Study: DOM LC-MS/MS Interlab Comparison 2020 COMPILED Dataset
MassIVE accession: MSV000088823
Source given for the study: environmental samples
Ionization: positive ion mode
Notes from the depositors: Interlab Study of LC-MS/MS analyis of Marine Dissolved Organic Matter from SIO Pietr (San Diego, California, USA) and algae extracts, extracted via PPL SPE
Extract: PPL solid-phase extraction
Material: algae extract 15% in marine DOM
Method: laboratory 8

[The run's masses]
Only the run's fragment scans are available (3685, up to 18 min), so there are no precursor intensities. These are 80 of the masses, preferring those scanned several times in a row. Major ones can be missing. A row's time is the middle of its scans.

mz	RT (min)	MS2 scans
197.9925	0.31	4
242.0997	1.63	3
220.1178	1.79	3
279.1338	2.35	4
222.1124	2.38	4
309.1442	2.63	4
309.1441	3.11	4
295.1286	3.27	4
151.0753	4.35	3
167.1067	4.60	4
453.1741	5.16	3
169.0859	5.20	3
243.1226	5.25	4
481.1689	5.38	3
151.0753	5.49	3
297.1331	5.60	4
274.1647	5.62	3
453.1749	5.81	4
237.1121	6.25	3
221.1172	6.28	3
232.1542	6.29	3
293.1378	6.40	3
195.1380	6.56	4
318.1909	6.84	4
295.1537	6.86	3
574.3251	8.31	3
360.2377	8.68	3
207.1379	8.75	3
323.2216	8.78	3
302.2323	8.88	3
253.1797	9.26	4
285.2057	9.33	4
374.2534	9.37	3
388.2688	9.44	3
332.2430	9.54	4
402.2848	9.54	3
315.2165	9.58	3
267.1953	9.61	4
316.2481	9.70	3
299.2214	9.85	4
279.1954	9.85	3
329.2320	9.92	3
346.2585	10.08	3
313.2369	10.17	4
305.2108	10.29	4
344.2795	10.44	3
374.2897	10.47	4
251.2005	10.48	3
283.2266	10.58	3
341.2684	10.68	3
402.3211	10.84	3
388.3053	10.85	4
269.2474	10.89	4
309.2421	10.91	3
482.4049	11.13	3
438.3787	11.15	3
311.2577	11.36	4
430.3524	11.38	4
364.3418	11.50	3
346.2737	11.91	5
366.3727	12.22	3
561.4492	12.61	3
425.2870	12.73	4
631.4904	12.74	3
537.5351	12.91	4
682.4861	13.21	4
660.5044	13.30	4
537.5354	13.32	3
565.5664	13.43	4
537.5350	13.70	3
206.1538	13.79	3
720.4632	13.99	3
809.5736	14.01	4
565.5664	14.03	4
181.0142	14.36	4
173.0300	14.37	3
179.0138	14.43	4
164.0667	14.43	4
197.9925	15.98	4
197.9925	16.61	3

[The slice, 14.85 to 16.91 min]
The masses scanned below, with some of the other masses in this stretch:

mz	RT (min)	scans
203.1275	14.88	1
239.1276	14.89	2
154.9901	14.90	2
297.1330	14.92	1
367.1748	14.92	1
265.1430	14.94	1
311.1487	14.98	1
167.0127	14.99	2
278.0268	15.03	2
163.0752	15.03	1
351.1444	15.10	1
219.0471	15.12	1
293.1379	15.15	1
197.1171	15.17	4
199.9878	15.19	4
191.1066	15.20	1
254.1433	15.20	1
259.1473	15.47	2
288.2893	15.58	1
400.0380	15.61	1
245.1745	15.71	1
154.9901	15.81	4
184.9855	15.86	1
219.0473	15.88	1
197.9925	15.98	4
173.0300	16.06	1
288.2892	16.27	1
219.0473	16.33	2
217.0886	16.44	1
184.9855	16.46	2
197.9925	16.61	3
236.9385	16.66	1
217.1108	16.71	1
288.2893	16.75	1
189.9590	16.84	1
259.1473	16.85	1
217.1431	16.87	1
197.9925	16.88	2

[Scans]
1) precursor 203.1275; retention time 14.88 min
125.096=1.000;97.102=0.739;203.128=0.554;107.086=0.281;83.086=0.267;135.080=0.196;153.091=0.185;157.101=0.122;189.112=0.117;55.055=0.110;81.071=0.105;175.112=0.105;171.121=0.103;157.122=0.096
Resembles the [M+H]+ spectrum of Azelaic acid (O=C(O)CCCCCCCC(=O)O, m/z 189.1121); the precursor differs by +CH2. Formula C10H18O4, [M+H]+. The link is tentative.
Peaks: 203.128 C10H19O4+ (precursor) | 189.112 C9H17O4+ (CH2 lost) | 157.122 C9H17O2+ (CH2O2 lost) | 153.091 C9H13O2+ | 135.080 C9H11O+ | 125.096 C8H13O+ (C2H6O3 lost) | 107.086 C8H11+ | 97.102 C7H13+ (C3H6O4 lost) | 83.086 C6H11+ (C4H8O4 lost) | 81.071 C6H9+ (C4H10O4 lost) | 55.055 C4H7+ (C6H12O4 lost)

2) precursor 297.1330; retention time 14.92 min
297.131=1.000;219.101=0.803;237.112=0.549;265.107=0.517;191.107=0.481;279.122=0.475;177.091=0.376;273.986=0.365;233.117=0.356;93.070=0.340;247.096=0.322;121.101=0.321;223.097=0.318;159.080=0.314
Neutral losses: H2O to 279.122, CH4O to 265.107, C2H4O2 to 237.112, CH2O2 + H2O to 233.117. Small ions: 121.101 C9H13+, 93.070 C7H9+.

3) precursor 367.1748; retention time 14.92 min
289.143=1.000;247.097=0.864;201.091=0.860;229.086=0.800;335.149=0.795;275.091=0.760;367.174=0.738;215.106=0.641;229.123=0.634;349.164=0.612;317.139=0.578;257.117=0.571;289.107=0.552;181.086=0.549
Likely formula C19H26O7 ([M+H]+, ion C19H27O7+). Confidence 0.83.
Peaks: 367.174 C19H27O7+ (precursor) | 349.164 C19H25O6+ (H2O lost) | 317.139 C18H21O5+ | 289.143 C17H21O4+ (C2H6O3 lost) | 289.107 C16H17O5+ | 257.117 C16H17O3+ | 247.097 C14H15O4+ (C5H12O3 lost) | 229.123 C15H17O2+ (C4H10O5 lost) | 215.106 C14H15O2+ (C5H12O5 lost) | 201.091 C13H13O2+ (C6H14O5 lost) | 181.086 C10H13O3+ (C9H14O4 lost)

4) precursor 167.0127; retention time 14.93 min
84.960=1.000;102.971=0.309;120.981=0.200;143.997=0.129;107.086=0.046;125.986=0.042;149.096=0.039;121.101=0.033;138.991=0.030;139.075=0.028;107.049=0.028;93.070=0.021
Reads as inorganic or metal-containing ion. Confidence 0.80.

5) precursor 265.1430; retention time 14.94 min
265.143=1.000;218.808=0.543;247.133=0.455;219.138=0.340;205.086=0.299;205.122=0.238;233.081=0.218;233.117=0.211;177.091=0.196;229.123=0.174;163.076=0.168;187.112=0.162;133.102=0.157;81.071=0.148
The ion is C15H21O4+. Confidence 1.00.
Peaks: 265.143 C15H21O4+ (precursor) | 247.133 C15H19O3+ (H2O lost) | 233.117 C14H17O3+ (CH4O lost) | 229.123 C15H17O2+ (2 H2O lost) | 219.138 C14H19O2+ (CH2O2 lost) | 205.122 C13H17O2+ (C2H4O2 lost) | 205.086 C12H13O3+ (C3H8O lost) | 187.112 C13H15O+ (C2H6O3 lost) | 177.091 C11H13O2+ (C4H8O2 lost) | 163.076 C10H11O2+ (C5H10O2 lost) | 133.102 C10H13+ (C5H8O4 lost) | 81.071 C6H9+ (C9H12O4 lost)

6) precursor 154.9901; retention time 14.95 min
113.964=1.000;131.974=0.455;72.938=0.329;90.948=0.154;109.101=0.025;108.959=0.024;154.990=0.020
Reads as inorganic or metal-containing ion. Confidence 0.80.

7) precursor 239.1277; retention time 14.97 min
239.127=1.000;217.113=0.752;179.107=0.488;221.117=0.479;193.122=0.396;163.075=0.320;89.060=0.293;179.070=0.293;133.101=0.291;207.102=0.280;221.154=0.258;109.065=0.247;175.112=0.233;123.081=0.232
Likely formula C13H18O4 ([M+H]+, ion C13H19O4+). Confidence 0.91.
Peaks: 239.127 C13H19O4+ (precursor) | 221.117 C13H17O3+ (H2O lost) | 207.102 C12H15O3+ (CH4O lost) | 193.122 C12H17O2+ (CH2O2 lost) | 179.107 C11H15O2+ (C2H4O2 lost) | 179.070 C10H11O3+ (C3H8O lost) | 175.112 C12H15O+ (CH2O2 + H2O lost) | 163.075 C10H11O2+ (C3H8O2 lost) | 133.101 C10H13+ (C3H6O4 lost) | 123.081 C8H11O+ (C5H8O3 lost) | 109.065 C7H9O+ (C6H10O3 lost) | 89.060 C4H9O2+ (C9H10O2 lost)

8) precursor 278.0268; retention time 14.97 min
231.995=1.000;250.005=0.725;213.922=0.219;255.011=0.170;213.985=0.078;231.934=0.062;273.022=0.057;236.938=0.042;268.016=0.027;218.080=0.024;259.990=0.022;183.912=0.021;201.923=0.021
Reads as metal adduct ion. Confidence 0.59.

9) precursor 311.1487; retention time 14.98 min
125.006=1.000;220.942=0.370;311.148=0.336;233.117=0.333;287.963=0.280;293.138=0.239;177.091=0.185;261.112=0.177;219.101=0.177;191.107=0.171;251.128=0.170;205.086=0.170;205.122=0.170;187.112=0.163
Likely formula C16H22O6 ([M+H]+, ion C16H23O6+). Confidence 0.84.
Peaks: 311.148 C16H23O6+ (precursor) | 261.112 C15H17O4+ | 251.128 C14H19O4+ (C2H4O2 lost) | 233.117 C14H17O3+ (C2H6O3 lost) | 219.101 C13H15O3+ (C3H8O3 lost) | 205.122 C13H17O2+ (C3H6O4 lost) | 205.086 C12H13O3+ (C4H10O3 lost) | 191.107 C12H15O2+ (C4H8O4 lost) | 187.112 C13H15O+ (C3H8O5 lost) | 177.091 C11H13O2+ (C5H10O4 lost)

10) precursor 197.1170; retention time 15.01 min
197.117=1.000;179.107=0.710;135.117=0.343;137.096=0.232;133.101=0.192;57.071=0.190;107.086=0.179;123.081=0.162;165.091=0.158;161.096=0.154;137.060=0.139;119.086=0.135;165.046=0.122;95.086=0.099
Formula C11H16O3, ion [M+H]+. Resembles Loliolide (CC1(C)CC(O)CC2(C)OC(=O)C=C12) but not peak for peak; possibly an isomer. Class: Organoheterocyclic compounds / Benzofurans.
Peaks: 197.117 C11H17O3+ (precursor) | 179.107 C11H15O2+ (H2O lost) | 161.096 C11H13O+ (2 H2O lost) | 137.096 C9H13O+ (C2H4O2 lost) | 137.060 C8H9O2+ (C3H8O lost) | 135.117 C10H15+ (CH2O3 lost) | 133.101 C10H13+ (CH2O2 + H2O lost) | 123.081 C8H11O+ (C3H6O2 lost) | 119.086 C9H11+ (C2H6O3 lost) | 107.086 C8H11+ (C3H6O3 lost) | 95.086 C7H11+ (C4H6O3 lost)

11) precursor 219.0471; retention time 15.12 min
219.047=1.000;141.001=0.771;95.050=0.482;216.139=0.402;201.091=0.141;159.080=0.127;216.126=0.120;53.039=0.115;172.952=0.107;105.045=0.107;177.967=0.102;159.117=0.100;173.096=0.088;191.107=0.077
Tentatively Diphenylsulfone, O=S(=O)(c1ccccc1)c1ccccc1 (C12H10O2S, [M+H]+). Confidence 0.64. Likely class: Benzene and substituted derivatives.
Ranked candidates for C12H10O2S [M+H]+: 0.64 Diphenylsulfone, O=S(=O)(c1ccccc1)c1ccccc1 | 0.36 not listed
Peaks: 219.047 C12H11O2S+ (precursor) | 159.080 C11H11O+ (COS lost) | 141.001 C6H5O2S+ (C6H6 lost) | 95.050 C6H7O+ (C6H4OS lost) | 53.039 C4H5+ (C8H6O2S lost)

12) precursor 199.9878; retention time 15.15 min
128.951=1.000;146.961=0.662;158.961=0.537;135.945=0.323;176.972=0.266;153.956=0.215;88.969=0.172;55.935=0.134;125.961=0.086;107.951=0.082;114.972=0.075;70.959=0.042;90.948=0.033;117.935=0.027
Reads as inorganic or metal-containing ion. Confidence 0.80.

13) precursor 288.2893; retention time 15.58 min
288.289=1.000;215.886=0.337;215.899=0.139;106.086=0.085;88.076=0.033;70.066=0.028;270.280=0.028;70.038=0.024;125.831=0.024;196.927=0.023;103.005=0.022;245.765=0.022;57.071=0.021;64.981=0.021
Ion formula probably C17H38NO2+.

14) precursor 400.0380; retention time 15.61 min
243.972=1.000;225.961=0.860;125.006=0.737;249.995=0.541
Reads as inorganic or metal-containing ion. This scan alone may not settle the call. Confidence 0.78.

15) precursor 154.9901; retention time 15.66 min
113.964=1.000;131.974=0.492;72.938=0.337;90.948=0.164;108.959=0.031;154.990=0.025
Reads as inorganic or metal-containing ion. Confidence 0.80.

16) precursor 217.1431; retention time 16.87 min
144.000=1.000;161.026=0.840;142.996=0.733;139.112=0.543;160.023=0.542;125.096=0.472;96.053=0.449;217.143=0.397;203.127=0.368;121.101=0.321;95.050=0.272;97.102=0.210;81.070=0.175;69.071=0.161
The ion is C11H21O4+.

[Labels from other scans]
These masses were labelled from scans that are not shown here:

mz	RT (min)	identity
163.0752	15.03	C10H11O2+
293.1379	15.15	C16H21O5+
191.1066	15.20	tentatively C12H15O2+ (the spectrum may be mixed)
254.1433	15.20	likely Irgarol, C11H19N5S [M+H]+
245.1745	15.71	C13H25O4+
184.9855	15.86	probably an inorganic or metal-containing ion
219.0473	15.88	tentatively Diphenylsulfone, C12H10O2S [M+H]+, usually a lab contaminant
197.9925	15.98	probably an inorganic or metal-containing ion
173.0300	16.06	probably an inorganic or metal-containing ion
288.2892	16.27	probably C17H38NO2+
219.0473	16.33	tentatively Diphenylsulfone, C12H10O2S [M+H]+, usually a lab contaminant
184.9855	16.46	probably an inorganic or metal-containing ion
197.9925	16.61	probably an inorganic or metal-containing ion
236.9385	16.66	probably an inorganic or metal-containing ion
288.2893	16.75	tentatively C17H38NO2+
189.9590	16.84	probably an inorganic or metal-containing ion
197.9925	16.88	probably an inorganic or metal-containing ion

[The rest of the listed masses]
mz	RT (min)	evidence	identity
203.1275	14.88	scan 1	probably C10H18O4 [M+H]+
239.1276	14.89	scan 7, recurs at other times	probably C13H18O4 [M+H]+ (perhaps background, or a peak's tail)
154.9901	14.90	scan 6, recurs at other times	probably an inorganic or metal-containing ion (perhaps background, or a peak's tail)
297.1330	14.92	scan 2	not assigned
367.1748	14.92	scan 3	probably C19H26O7 [M+H]+
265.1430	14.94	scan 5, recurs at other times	C15H21O4+ (perhaps background, or a peak's tail)
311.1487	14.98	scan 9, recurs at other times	probably C16H22O6 [M+H]+ (perhaps background, or a peak's tail)
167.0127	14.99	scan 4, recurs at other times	probably an inorganic or metal-containing ion (perhaps background, or a peak's tail)
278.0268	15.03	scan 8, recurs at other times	probably a metal adduct ion (perhaps background, or a peak's tail)
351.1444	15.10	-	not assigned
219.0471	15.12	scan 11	tentatively Diphenylsulfone, C12H10O2S [M+H]+, usually a lab contaminant
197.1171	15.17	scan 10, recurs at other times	tentatively Loliolide or an isomer, C11H16O3 [M+H]+ (perhaps background, or a peak's tail)
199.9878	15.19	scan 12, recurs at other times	probably an inorganic or metal-containing ion (perhaps background, or a peak's tail)
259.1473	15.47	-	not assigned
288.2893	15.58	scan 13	tentatively C17H38NO2+
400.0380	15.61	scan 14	probably an inorganic or metal-containing ion
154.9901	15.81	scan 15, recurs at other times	probably an inorganic or metal-containing ion (perhaps background, or a peak's tail)
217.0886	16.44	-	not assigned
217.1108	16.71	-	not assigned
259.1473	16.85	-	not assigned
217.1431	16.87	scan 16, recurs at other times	probably C11H21O4+ (perhaps background, or a peak's tail)